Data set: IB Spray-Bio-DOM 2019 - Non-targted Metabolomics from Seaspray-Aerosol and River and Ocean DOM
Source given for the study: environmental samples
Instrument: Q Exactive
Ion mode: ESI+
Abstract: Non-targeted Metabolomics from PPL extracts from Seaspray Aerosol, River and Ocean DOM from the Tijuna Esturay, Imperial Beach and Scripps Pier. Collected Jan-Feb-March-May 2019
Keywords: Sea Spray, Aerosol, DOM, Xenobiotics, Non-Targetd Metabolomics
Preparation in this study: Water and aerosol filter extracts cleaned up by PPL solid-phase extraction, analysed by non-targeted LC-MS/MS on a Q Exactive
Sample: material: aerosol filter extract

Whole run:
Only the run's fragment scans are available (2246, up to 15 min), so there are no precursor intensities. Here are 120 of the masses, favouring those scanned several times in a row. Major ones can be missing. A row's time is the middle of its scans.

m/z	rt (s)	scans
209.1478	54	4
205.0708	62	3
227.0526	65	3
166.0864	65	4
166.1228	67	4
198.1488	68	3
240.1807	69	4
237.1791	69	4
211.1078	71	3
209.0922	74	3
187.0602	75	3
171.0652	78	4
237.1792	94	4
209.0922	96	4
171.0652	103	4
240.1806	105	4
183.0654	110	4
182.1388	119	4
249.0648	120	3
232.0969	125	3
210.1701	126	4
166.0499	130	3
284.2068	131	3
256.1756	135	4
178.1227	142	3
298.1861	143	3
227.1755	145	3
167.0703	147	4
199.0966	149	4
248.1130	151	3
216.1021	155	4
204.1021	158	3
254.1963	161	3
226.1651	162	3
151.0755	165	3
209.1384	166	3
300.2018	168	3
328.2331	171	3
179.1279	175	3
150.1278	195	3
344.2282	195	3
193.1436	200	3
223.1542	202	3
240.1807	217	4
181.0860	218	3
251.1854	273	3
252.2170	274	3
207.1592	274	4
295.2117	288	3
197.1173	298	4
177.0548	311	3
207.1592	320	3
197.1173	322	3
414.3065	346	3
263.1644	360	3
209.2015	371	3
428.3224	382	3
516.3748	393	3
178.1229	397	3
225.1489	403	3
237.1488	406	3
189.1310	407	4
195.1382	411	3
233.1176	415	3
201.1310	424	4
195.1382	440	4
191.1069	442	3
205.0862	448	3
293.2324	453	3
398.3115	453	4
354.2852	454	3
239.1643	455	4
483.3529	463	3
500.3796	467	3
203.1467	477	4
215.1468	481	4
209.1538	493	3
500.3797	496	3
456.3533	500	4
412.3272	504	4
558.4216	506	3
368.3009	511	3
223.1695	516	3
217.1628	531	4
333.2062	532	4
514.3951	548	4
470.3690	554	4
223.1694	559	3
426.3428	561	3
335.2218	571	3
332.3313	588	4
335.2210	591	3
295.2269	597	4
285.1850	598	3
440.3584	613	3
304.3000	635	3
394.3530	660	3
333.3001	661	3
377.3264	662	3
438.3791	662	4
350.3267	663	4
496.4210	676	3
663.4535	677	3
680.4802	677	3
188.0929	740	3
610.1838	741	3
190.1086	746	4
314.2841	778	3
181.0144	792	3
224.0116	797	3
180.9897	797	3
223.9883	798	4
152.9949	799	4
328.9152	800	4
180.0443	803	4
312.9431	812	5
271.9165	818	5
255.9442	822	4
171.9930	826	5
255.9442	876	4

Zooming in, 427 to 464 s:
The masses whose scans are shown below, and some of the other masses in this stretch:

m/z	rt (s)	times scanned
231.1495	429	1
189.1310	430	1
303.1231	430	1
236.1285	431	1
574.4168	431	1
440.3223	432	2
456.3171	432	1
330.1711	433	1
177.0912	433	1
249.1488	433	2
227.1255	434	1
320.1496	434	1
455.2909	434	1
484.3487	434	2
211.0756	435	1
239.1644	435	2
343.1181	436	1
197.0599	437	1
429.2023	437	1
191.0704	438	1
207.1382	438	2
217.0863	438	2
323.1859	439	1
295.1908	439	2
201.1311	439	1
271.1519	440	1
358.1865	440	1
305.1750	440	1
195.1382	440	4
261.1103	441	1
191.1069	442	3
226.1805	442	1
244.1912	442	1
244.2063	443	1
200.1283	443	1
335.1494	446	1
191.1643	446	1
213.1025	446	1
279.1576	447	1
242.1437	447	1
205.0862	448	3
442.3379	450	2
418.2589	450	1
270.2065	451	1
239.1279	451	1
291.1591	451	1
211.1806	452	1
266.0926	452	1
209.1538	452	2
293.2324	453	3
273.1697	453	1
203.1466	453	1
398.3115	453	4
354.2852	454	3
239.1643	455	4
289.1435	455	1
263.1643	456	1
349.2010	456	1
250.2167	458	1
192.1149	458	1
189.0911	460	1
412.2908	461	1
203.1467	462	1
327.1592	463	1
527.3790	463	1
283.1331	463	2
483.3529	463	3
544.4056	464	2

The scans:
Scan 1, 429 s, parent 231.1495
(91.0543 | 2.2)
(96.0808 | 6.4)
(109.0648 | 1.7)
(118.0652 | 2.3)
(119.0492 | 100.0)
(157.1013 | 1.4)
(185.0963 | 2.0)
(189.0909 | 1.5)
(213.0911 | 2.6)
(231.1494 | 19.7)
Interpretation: C14H19N2O+; most likely C14H18N2O as [M+H]+. No structure assigned. Confidence 0.89.
Annotated peaks:
96.0808 = C6H10N+
119.0492 = C8H7O+
231.1494 = C14H19N2O+ (precursor)

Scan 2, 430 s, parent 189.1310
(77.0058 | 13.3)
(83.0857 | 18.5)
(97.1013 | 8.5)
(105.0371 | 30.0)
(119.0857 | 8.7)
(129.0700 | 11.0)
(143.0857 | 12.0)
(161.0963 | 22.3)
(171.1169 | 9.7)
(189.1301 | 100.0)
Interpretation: Tentatively 1-hydroxysulfanyldec-1-ene, CCCCCCCCC=CSO or a related isomer (C10H20OS, [M+H]+).

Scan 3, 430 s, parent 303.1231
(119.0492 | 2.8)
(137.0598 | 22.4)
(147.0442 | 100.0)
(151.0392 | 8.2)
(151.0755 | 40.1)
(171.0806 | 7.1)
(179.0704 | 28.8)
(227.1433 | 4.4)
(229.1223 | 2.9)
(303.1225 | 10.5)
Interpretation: Tentatively 1,2-bis(4-hydroxy-3-methoxyphenyl)propan-1-one, COc1cc(C(=O)C(C)c2ccc(O)c(OC)c2)ccc1O or a related isomer (C17H18O5, [M+H]+). Confidence 0.50.
Annotated peaks:
137.0598 = C8H9O2+
147.0442 = C9H7O2+
151.0392 = C8H7O3+
151.0755 = C9H11O2+
171.0806 = C12H11O+
179.0704 = C10H11O3+
303.1225 = C17H19O5+ (precursor)
Structure candidates for C17H18O5 [M+H]+, most likely first:
1,2-bis(4-hydroxy-3-methoxyphenyl)propan-1-one, COc1cc(C(=O)C(C)c2ccc(O)c(OC)c2)ccc1O, p=0.35
2-methoxy-5-[1-(6-methoxy-1,3-benzodioxol-5-yl)ethyl]phenol, COc1ccc(C(C)c2cc3c(cc2OC)OCO3)cc1O, p=0.05
something else, p=0.60

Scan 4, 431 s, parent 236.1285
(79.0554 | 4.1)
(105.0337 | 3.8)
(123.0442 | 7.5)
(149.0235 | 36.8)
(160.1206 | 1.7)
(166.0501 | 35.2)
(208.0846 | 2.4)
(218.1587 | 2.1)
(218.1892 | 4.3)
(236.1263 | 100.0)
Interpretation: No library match. Tentative formulas, best first: C13H18NO3+, score 0.92. If right, neutral C13H17NO3, [M+H]+. If C13H18NO3+: fragments: 166.0501 C8H8NO3+, 149.0235 C8H5O3+, 123.0442 C7H7O2+, 105.0337 C7H5O+.

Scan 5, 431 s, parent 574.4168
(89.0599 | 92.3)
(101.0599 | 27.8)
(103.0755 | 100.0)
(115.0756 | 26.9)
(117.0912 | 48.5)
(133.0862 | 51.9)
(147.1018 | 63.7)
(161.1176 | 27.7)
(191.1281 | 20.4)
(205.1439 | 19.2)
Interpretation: C27H60NO11+; most likely C27H56O11 as [M+NH4]+. No structure assigned. Confidence 0.97. Likely class: Organooxygen compounds.
Annotated peaks:
89.0599 = C4H9O2+
101.0599 = C5H9O2+
103.0755 = C5H11O2+
115.0756 = C6H11O2+
117.0912 = C6H13O2+
133.0862 = C6H13O3+
147.1018 = C7H15O3+
161.1176 = C8H17O3+
191.1281 = C9H19O4+
205.1439 = C10H21O4+

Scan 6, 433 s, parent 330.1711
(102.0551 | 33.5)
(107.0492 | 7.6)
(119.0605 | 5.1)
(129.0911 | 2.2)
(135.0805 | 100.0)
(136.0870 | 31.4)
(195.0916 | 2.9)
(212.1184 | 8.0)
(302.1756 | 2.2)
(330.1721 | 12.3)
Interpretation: C19H24NO4+; most likely C19H23NO4 as [M+H]+. No structure assigned. Confidence 0.95. Likely class: Benzene and substituted derivatives.
Annotated peaks:
102.0551 = C4H8NO2+
107.0492 = C7H7O+
135.0805 = C9H11O+
330.1721 = C19H24NO4+ (precursor)
Structure candidates for C19H23NO4 [M+H]+, most likely first:
CC(C)(c1ccc(O)cc1)c1ccc(OCC(O)CNC=O)cc1 (in silico), p=0.20
something else, p=0.80

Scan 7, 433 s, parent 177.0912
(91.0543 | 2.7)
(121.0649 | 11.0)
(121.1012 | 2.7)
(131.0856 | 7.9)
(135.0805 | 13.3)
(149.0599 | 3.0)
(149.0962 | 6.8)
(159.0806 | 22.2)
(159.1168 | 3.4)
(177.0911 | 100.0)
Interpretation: Composition C11H13O2+; not identified further. Confidence 1.00.
Annotated peaks:
91.0543 = C7H7+ (loss of C4H6O2)
121.0649 = C8H9O+ (loss of C3H4O)
131.0856 = C10H11+ (loss of CH2O2)
135.0805 = C9H11O+ (loss of C2H2O)
149.0599 = C9H9O2+ (loss of C2H4)
149.0962 = C10H13O+ (loss of CO)
159.0806 = C11H11O+ (loss of H2O)
177.0911 = C11H13O2+ (precursor)

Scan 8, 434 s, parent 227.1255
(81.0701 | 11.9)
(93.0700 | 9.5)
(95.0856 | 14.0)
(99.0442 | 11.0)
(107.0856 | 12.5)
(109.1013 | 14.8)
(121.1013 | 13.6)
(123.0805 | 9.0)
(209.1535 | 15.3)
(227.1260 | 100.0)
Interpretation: C10H20NaO4+; most likely C10H20O4 as [M+Na]+. No structure assigned. This scan alone may not settle the call. Confidence 0.76.
Annotated peaks:
81.0701 = C6H9+
93.0700 = C7H9+
95.0856 = C7H11+
99.0442 = C5H7O2+
107.0856 = C8H11+
109.1013 = C8H13+
123.0805 = C8H11O+
227.1260 = C10H20NaO4+ (precursor)

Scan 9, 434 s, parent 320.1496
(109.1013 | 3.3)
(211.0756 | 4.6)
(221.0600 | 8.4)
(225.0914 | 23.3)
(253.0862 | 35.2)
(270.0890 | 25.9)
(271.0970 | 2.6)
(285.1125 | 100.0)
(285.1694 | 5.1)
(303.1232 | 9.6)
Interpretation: Appears at about the same time as scan 3, and the two masses fit one molecule, C17H18O5, as [M+H]+ there and [M+NH4]+ here. The ion is then C17H22NO5+.
Annotated peaks:
211.0756 = C14H11O2+
221.0600 = C15H9O2+
225.0914 = C15H13O2+
253.0862 = C16H13O3+
270.0890 = C16H14O4+•
285.1125 = C17H17O4+ (loss of H2O + NH3)
303.1232 = C17H19O5+ (loss of NH3)

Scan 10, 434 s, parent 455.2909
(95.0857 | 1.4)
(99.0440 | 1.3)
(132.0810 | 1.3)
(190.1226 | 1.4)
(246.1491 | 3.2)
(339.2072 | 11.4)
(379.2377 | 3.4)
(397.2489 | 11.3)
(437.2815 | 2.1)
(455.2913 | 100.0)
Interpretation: Composition C27H39N2O4+; not identified further. Confidence 1.00.
Annotated peaks:
95.0857 = C7H11+
99.0440 = C5H7O2+
132.0810 = C9H10N+
190.1226 = C12H16NO+
246.1491 = C15H20NO2+
339.2072 = C21H27N2O2+
379.2377 = C24H31N2O2+ (loss of C3H8O2)
397.2489 = C24H33N2O3+ (loss of C3H6O)
455.2913 = C27H39N2O4+ (precursor)

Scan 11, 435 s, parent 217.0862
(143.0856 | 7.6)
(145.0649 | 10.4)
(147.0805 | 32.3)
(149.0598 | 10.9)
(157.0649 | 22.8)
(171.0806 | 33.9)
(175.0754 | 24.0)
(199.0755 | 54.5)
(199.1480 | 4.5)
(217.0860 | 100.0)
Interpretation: C13H13O3+; most likely C13H12O3 as [M+H]+. No structure assigned. Confidence 0.85.
Annotated peaks:
143.0856 = C11H11+ (loss of C2H2O3)
145.0649 = C10H9O+ (loss of C3H4O2)
147.0805 = C10H11O+ (loss of C3H2O2)
149.0598 = C9H9O2+ (loss of C4H4O)
157.0649 = C11H9O+ (loss of C2H4O2)
171.0806 = C12H11O+ (loss of CH2O2)
175.0754 = C11H11O2+ (loss of C2H2O)
199.0755 = C13H11O2+ (loss of H2O)
217.0860 = C13H13O3+ (precursor)

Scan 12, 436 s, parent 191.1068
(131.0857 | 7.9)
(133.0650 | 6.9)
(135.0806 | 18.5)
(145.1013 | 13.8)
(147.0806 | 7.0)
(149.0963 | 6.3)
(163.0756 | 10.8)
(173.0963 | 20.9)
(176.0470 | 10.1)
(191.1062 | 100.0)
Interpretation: Composition C12H15O2+; not identified further. Confidence 0.99.
Annotated peaks:
131.0857 = C10H11+ (loss of C2H4O2)
133.0650 = C9H9O+ (loss of C3H6O)
135.0806 = C9H11O+ (loss of C3H4O)
145.1013 = C11H13+ (loss of CH2O2)
147.0806 = C10H11O+ (loss of C2H4O)
149.0963 = C10H13O+ (loss of C2H2O)
163.0756 = C10H11O2+ (loss of C2H4)
173.0963 = C12H13O+ (loss of H2O)
191.1062 = C12H15O2+ (precursor)

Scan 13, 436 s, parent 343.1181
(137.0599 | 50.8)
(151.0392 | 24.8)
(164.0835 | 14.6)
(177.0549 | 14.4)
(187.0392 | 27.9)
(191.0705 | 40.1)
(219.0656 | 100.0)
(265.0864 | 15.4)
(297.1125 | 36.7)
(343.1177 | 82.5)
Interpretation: Composition C19H19O6+; not identified further. Confidence 1.00.
Annotated peaks:
137.0599 = C8H9O2+
151.0392 = C8H7O3+
164.0835 = C10H12O2+•
177.0549 = C10H9O3+
187.0392 = C11H7O3+
191.0705 = C11H11O3+
219.0656 = C12H11O4+
265.0864 = C17H13O3+ (loss of C2H6O3)
297.1125 = C18H17O4+ (loss of CH2O2)
343.1177 = C19H19O6+ (precursor)

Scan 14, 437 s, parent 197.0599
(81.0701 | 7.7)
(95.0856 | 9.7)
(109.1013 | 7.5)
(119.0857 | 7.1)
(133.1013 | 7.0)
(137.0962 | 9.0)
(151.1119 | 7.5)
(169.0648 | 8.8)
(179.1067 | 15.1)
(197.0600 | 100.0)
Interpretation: Best ion formula, uncertain: C13H9O2+.

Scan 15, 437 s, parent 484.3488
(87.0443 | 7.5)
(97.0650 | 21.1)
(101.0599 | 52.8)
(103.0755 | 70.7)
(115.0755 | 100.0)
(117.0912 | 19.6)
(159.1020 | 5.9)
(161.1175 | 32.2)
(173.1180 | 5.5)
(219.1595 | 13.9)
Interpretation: C23H50NO9+; most likely C23H46O9 as [M+NH4]+. No structure assigned. Confidence 0.74.
Annotated peaks:
87.0443 = C4H7O2+
97.0650 = C6H9O+
101.0599 = C5H9O2+
103.0755 = C5H11O2+
115.0755 = C6H11O2+
117.0912 = C6H13O2+
159.1020 = C8H15O3+
161.1175 = C8H17O3+
173.1180 = C9H17O3+
219.1595 = C11H23O4+

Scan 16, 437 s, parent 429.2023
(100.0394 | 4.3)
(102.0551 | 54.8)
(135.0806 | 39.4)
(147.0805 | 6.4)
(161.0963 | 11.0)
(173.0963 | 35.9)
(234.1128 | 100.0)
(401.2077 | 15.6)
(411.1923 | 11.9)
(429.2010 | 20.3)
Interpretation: C23H29N2O6+; most likely C23H28N2O6 as [M+H]+. No structure assigned. Confidence 0.83.
Annotated peaks:
100.0394 = C4H6NO2+
102.0551 = C4H8NO2+
135.0806 = C9H11O+
147.0805 = C10H11O+
161.0963 = C11H13O+
173.0963 = C12H13O+
234.1128 = C13H16NO3+
401.2077 = C22H29N2O5+ (loss of CO)
411.1923 = C23H27N2O5+ (loss of H2O)
429.2010 = C23H29N2O6+ (precursor)
Structure candidates for C23H28N2O6 [M+H]+, most likely first:
CC(C)(c1ccc(OCC(O)CNC=O)cc1)c1ccc(OCC2CNC(=O)O2)cc1 (in silico), p=0.15
something else, p=0.85

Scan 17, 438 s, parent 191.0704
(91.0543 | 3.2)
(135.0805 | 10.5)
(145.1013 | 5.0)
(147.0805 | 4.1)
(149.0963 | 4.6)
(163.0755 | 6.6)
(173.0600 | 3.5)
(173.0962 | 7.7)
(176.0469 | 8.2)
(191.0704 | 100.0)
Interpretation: Composition C11H11O3+; not identified further. Confidence 0.99.
Annotated peaks:
91.0543 = C7H7+
135.0805 = C9H11O+ (loss of C2O2)
147.0805 = C10H11O+ (loss of CO2)
163.0755 = C10H11O2+ (loss of CO)
173.0600 = C11H9O2+ (loss of H2O)
176.0469 = C10H8O3+•
191.0704 = C11H11O3+ (precursor)

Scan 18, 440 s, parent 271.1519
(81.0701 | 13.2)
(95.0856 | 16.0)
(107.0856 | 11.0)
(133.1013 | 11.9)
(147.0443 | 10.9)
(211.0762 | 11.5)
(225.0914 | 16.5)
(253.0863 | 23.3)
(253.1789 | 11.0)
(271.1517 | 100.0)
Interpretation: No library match. No formula scored well. Fragments with one fitting formula: 133.1013 C10H13+, 107.0856 C8H11+, 95.0856 C7H11+, 81.0701 C6H9+.

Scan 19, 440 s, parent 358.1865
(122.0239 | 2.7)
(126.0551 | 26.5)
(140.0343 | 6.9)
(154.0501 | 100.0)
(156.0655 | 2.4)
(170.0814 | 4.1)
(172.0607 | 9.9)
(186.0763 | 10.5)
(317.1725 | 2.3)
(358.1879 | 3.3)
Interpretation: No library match. Tentative formulas, best first: C17H28NO7+, score 0.81. If right, neutral C17H24O7, [M+NH4]+. If C17H28NO7+: fragments: 186.0763 C8H12NO4+, 172.0607 C7H10NO4+, 170.0814 C8H12NO3+, 154.0501 C7H8NO3+.

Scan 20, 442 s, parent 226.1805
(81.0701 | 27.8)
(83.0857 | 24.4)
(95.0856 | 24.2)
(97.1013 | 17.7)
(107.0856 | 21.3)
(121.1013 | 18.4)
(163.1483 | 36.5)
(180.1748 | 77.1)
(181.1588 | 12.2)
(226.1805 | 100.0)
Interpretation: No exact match. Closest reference: Brassylic acid, O=C(O)CCCCCCCCCCCC(=O)O ([M+H-H2O]+ 227.1642), shifted by -0.9840 (+HN -O). Ion formula C13H24NO2+. Most simply O replaced by NH (such as acid to amide), position undetermined. The link is tentative.
Annotated peaks:
81.0701 = C6H9+
83.0857 = C6H11+
95.0856 = C7H11+
97.1013 = C7H13+
107.0856 = C8H11+
163.1483 = C12H19+ (loss of CH5NO2)
180.1748 = C12H22N+ (loss of CH2O2)
181.1588 = C12H21O+ (loss of CH3NO)
226.1805 = C13H24NO2+ (precursor)

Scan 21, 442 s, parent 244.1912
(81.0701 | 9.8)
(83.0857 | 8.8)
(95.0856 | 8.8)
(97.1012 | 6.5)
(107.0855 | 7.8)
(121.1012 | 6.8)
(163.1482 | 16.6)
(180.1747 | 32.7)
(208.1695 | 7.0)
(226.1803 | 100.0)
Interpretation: C13H26NO3+; most likely C13H25NO3 as [M+H]+. No structure assigned. Confidence 0.99. Likely class: Fatty Acyls.
Annotated peaks:
81.0701 = C6H9+
83.0857 = C6H11+
95.0856 = C7H11+
97.1012 = C7H13+
107.0855 = C8H11+
163.1482 = C12H19+
180.1747 = C12H22N+ (loss of CH2O2 + H2O)
208.1695 = C13H22NO+ (loss of 2 H2O)
226.1803 = C13H24NO2+ (loss of H2O)
Structure candidates for C13H25NO3 [M+H]+, most likely first:
13-amino-13-oxotridecanoic acid, NC(=O)CCCCCCCCCCCC(=O)O (in silico), p=0.21
something else, p=0.79

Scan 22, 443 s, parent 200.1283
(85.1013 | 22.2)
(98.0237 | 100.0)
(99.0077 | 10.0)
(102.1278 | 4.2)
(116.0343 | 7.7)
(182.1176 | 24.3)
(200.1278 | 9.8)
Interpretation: Composition C10H18NO3+; not identified further. Confidence 1.00. Likely class: Fatty Acyls.
Annotated peaks:
85.1013 = C6H13+
98.0237 = C4H4NO2+
99.0077 = C4H3O3+
102.1278 = C6H16N+ (loss of C4H2O3)
116.0343 = C4H6NO3+ (loss of C6H12)
182.1176 = C10H16NO2+ (loss of H2O)
200.1278 = C10H18NO3+ (precursor)

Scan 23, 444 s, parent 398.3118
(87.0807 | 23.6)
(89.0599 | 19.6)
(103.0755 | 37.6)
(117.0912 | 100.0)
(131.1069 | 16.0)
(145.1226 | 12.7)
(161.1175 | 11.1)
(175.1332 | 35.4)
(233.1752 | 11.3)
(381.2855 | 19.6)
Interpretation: C19H44NO7+; most likely C19H40O7 as [M+NH4]+. No structure assigned. Confidence 0.90. Likely class: Organooxygen compounds.
Annotated peaks:
87.0807 = C5H11O+
89.0599 = C4H9O2+
103.0755 = C5H11O2+
117.0912 = C6H13O2+
131.1069 = C7H15O2+
145.1226 = C8H17O2+
161.1175 = C8H17O3+
175.1332 = C9H19O3+
381.2855 = C19H41O7+ (loss of NH3)
Structure candidates for C19H40O7 [M+NH4]+, most likely first:
COCC(C)OCC(C)OCC(C)OCC(C)OCC(C)OCC(C)O, p=0.07
COCCCOCCCOCCCOCCCOCCCOCCCO, p=0.07
COC(C)COC(C)COC(C)COC(C)COC(C)COC(C)CO, p=0.04
something else, p=0.82

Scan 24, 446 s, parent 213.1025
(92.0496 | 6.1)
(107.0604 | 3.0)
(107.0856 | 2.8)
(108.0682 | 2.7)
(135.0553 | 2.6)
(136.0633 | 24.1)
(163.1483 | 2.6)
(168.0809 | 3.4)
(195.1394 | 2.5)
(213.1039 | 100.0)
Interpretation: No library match. Tentative formulas, best first: C13H13N2O+, score 0.73. If right, neutral C13H12N2O, [M+H]+. If C13H13N2O+: assigned ions: 168.0809 C12H10N+, 135.0553 C7H7N2O+, 107.0604 C6H7N2+, 92.0496 C6H6N+. Losses from the precursor: CH3NO to 168.0809, C6H6 to 135.0553.

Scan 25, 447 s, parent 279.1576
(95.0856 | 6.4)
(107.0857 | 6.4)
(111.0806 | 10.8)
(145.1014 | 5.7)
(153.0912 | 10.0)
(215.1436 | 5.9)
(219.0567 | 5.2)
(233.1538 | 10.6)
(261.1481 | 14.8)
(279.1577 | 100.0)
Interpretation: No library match. No formula scored well. Losses from the precursor: H2O to 261.1481. Fragments with one fitting formula: 153.0912 C9H13O2+, 145.1014 C11H13+, 111.0806 C7H11O+, 107.0857 C8H11+, 95.0856 C7H11+.

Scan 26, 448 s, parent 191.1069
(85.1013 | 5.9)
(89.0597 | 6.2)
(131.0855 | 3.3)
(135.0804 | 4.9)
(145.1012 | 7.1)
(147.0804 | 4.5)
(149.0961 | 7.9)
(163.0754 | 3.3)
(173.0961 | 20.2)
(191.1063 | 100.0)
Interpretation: Composition C12H15O2+; not identified further. This scan alone may not settle the call. Confidence 0.97.
Annotated peaks:
131.0855 = C10H11+ (loss of C2H4O2)
135.0804 = C9H11O+ (loss of C3H4O)
145.1012 = C11H13+ (loss of CH2O2)
147.0804 = C10H11O+ (loss of C2H4O)
149.0961 = C10H13O+ (loss of C2H2O)
163.0754 = C10H11O2+ (loss of C2H4)
173.0961 = C12H13O+ (loss of H2O)
191.1063 = C12H15O2+ (precursor)

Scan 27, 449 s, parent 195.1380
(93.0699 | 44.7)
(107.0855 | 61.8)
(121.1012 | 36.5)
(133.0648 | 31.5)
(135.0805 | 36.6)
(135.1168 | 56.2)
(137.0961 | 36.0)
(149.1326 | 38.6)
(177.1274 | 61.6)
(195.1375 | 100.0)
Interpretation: Composition C12H19O2+; not identified further. Confidence 1.00.
Annotated peaks:
93.0699 = C7H9+
107.0855 = C8H11+ (loss of C4H8O2)
133.0648 = C9H9O+
135.0805 = C9H11O+ (loss of C3H8O)
135.1168 = C10H15+ (loss of C2H4O2)
137.0961 = C9H13O+ (loss of C3H6O)
149.1326 = C11H17+ (loss of CH2O2)
177.1274 = C12H17O+ (loss of H2O)
195.1375 = C12H19O2+ (precursor)

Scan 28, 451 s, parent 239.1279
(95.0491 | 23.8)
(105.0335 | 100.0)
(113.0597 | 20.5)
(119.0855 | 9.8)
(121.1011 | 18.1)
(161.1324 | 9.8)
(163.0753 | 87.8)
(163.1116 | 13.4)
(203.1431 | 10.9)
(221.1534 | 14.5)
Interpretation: C13H19O4+; most likely C13H18O4 as [M+H]+. No structure assigned. Confidence 0.95. Likely class: Benzene and substituted derivatives.
Annotated peaks:
95.0491 = C6H7O+
105.0335 = C7H5O+
113.0597 = C6H9O2+
119.0855 = C9H11+
161.1324 = C12H17+ (loss of CH2O4)
163.0753 = C10H11O2+ (loss of C3H8O2)
163.1116 = C11H15O+ (loss of C2H4O3)

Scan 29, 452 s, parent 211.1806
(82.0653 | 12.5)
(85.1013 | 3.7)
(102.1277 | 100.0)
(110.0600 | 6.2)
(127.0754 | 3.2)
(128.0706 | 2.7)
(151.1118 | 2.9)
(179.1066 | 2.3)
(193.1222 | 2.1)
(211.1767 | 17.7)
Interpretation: C12H23N2O+; most likely C12H22N2O as [M+H]+. No structure assigned. Confidence 0.90.
Annotated peaks:
82.0653 = C5H8N+
102.1277 = C6H16N+
110.0600 = C6H8NO+
Structure candidates for C12H22N2O [M+H]+, most likely first:
CCCCCCNC(=O)CCCCC#N (in silico), p=0.20
something else, p=0.80

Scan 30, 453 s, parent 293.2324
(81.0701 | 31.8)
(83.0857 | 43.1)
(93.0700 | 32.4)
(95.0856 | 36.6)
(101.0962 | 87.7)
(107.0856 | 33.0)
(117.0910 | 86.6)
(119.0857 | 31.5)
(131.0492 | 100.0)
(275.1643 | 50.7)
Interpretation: C15H33O5+; most likely C15H32O5 as [M+H]+. No structure assigned. Confidence 0.91.
Annotated peaks:
81.0701 = C6H9+
83.0857 = C6H11+
93.0700 = C7H9+
95.0856 = C7H11+
101.0962 = C6H13O+
107.0856 = C8H11+
117.0910 = C6H13O2+
119.0857 = C9H11+

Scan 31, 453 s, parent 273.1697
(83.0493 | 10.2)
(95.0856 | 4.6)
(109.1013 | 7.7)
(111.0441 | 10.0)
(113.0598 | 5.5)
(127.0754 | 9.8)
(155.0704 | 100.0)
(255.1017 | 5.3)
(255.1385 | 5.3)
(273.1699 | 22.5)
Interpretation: Best ion formula, uncertain: C14H25O5+. Confidence 0.68.
Annotated peaks:
83.0493 = C5H7O+
95.0856 = C7H11+
109.1013 = C8H13+
111.0441 = C6H7O2+
113.0598 = C6H9O2+
127.0754 = C7H11O2+
155.0704 = C8H11O3+
273.1699 = C14H25O5+ (precursor)
Structure candidates for C14H26O6 [M+H-H2O]+, most likely first:
6-O-(2-butoxyethyl) 1-O-(2-hydroxyethyl) hexanedioate, CCCCOCCOC(=O)CCCCC(=O)OCCO, p=0.13
something else, p=0.87

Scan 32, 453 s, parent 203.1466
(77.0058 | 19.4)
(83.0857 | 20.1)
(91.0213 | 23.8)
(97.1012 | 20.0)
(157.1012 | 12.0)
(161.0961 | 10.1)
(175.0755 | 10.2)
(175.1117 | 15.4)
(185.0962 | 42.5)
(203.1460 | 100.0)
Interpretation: Best ion formula, uncertain: C11H23OS+. The call may need more than this one scan.

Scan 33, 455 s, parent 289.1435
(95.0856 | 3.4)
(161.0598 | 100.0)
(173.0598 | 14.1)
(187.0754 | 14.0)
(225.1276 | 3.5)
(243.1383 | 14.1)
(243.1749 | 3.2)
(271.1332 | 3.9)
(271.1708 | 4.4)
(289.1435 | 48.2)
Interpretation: Tentatively CC1(C(=O)O)CCCC2(C)c3ccc(O)cc3C(=O)CC12 (C17H20O4, [M+H]+). Confidence 0.63. Likely class: Prenol lipids.
Annotated peaks:
161.0598 = C10H9O2+
173.0598 = C11H9O2+
187.0754 = C12H11O2+
243.1383 = C16H19O2+ (loss of CH2O2)
289.1435 = C17H21O4+ (precursor)
Structure candidates for C17H20O4 [M+H]+, most likely first:
CC1(C(=O)O)CCCC2(C)c3ccc(O)cc3C(=O)CC12, p=0.63
CC1(C(=O)O)CCCC2(C)c3cc(O)ccc3C(=O)CC12 (in silico), p=0.03
something else, p=0.34

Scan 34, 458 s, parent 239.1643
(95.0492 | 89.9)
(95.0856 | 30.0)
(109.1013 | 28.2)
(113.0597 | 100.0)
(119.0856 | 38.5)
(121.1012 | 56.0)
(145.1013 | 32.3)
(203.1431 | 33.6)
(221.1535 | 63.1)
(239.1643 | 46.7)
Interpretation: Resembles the [M+H]+ spectrum of 7-methylidene-10-oxo-4-propan-2-ylundec-5-enoic acid (C=C(C=CC(CCC(=O)O)C(C)C)CCC(C)=O, m/z 253.1798); the precursor differs by -CH2. Ion C14H23O3+, neutral C14H22O3. Suggests one CH2 fewer (demethylated form or lower homolog). The scaffold is a hypothesis.
Annotated peaks:
95.0492 = C6H7O+
95.0856 = C7H11+
109.1013 = C8H13+
113.0597 = C6H9O2+
119.0856 = C9H11+
145.1013 = C11H13+
203.1431 = C14H19O+ (loss of 2 H2O)
221.1535 = C14H21O2+ (loss of H2O)
239.1643 = C14H23O3+ (precursor)

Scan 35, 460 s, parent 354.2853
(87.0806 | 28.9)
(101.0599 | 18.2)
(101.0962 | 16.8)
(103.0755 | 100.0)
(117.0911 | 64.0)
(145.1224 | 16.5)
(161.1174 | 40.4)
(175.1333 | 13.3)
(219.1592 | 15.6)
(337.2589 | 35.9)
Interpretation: Best ion formula, uncertain: C17H40NO6+. Confidence 0.61.
Annotated peaks:
87.0806 = C5H11O+
101.0599 = C5H9O2+
101.0962 = C6H13O+
103.0755 = C5H11O2+
117.0911 = C6H13O2+
145.1224 = C8H17O2+
161.1174 = C8H17O3+
175.1333 = C9H19O3+
337.2589 = C17H37O6+ (loss of NH3)

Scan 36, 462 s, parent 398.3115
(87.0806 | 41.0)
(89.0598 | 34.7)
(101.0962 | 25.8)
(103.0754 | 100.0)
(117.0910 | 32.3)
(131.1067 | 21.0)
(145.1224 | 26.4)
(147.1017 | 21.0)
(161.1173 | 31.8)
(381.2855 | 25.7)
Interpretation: C19H44NO7+; most likely C19H40O7 as [M+NH4]+. No structure assigned. Confidence 0.93. Likely class: Organooxygen compounds.
Annotated peaks:
87.0806 = C5H11O+
89.0598 = C4H9O2+
101.0962 = C6H13O+
103.0754 = C5H11O2+
117.0910 = C6H13O2+
131.1067 = C7H15O2+
145.1224 = C8H17O2+
147.1017 = C7H15O3+
161.1173 = C8H17O3+
381.2855 = C19H41O7+ (loss of NH3)
Structure candidates for C19H40O7 [M+NH4]+, most likely first:
CCCCOCCOCCOCCOCCOCCOCCOCCC, p=0.19
something else, p=0.81

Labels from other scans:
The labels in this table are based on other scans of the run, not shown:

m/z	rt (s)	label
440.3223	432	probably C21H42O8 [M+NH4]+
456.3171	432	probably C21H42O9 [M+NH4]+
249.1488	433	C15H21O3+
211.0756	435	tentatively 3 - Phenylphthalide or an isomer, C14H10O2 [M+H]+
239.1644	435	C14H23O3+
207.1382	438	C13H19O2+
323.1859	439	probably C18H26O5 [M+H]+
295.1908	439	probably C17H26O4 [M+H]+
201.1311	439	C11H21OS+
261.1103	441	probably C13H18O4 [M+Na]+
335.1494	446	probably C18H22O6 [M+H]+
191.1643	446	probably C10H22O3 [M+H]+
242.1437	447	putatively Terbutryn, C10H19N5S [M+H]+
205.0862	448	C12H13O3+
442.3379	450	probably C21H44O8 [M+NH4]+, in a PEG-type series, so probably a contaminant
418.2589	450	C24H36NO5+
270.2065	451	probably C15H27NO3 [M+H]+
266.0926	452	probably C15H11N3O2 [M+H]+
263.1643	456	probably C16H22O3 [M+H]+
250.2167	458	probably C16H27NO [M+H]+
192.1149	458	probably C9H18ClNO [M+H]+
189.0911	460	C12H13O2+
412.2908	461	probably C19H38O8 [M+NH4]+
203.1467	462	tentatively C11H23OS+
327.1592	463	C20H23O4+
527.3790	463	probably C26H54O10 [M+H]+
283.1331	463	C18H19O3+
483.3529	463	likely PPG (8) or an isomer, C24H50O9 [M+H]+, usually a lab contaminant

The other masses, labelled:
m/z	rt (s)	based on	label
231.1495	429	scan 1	probably C14H18N2O [M+H]+
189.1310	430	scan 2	tentatively 1-hydroxysulfanyldec-1-ene or an isomer, C10H20OS [M+H]+
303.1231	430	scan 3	tentatively 1,2-bis(4-hydroxy-3-methoxyphenyl)propan-1-one or an isomer, C17H18O5 [M+H]+
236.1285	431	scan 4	unlabelled
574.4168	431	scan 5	probably C27H56O11 [M+NH4]+, in a PEG-type series, so probably a contaminant
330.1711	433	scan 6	probably C19H23NO4 [M+H]+
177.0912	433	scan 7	C11H13O2+
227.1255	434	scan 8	probably C10H20O4 [M+Na]+
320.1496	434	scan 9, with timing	probably [M+NH4]+ of the molecule that gives 303.1231 (C17H18O5)
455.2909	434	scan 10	C27H39N2O4+
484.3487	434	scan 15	probably C23H46O9 [M+NH4]+
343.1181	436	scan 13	C19H19O6+
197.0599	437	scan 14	tentatively C13H9O2+
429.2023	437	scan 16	probably C23H28N2O6 [M+H]+
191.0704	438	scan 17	C11H11O3+
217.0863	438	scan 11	probably C13H12O3 [M+H]+
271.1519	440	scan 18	unlabelled
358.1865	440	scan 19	unlabelled
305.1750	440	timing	probably [M+H-H2O]+ of the molecule that gives 323.1859 (C18H26O5)
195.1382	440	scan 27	C12H19O2+
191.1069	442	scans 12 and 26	C12H15O2+
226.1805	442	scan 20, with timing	probably [M+H-H2O]+ of the molecule that gives 244.1912 (C13H25NO3)
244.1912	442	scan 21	probably C13H25NO3 [M+H]+
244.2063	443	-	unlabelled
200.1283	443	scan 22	C10H18NO3+
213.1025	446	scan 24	unlabelled
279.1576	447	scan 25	unlabelled
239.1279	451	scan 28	probably C13H18O4 [M+H]+
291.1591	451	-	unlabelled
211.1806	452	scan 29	probably C12H22N2O [M+H]+
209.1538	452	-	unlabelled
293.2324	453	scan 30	probably C15H32O5 [M+H]+
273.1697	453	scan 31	tentatively C14H25O5+
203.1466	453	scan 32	tentatively C11H23OS+
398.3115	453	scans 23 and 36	probably C19H40O7 [M+NH4]+, in a PEG-type series, so probably a contaminant
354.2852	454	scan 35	tentatively C17H40NO6+, in a PEG-type series, so probably a contaminant
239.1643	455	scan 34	probably C14H22O3 [M+H]+
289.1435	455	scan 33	tentatively CC1(C(=O)O)CCCC2(C)c3ccc(O)cc3C(=O)CC12, C17H20O4 [M+H]+
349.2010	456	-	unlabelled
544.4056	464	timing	probably [M+NH4]+ of the molecule that gives 527.3790 (C26H54O10)

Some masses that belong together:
- At 430 s, 2 masses probably come from one molecule, tentatively 1,2-bis(4-hydroxy-3-methoxyphenyl)propan-1-one or an isomer (C17H18O5): 303.1231 [M+H]+ and 320.1496 [M+NH4]+.
- At 439 s, 2 masses probably come from one molecule, C18H26O5: 323.1859 [M+H]+ and 305.1750 [M+H-H2O]+.
- At 442 s, 2 masses probably come from one molecule, C13H25NO3: 244.1912 [M+H]+ and 226.1805 [M+H-H2O]+.
- At 463 s, 2 masses probably come from one molecule, C26H54O10: 527.3790 [M+H]+ and 544.4056 [M+NH4]+.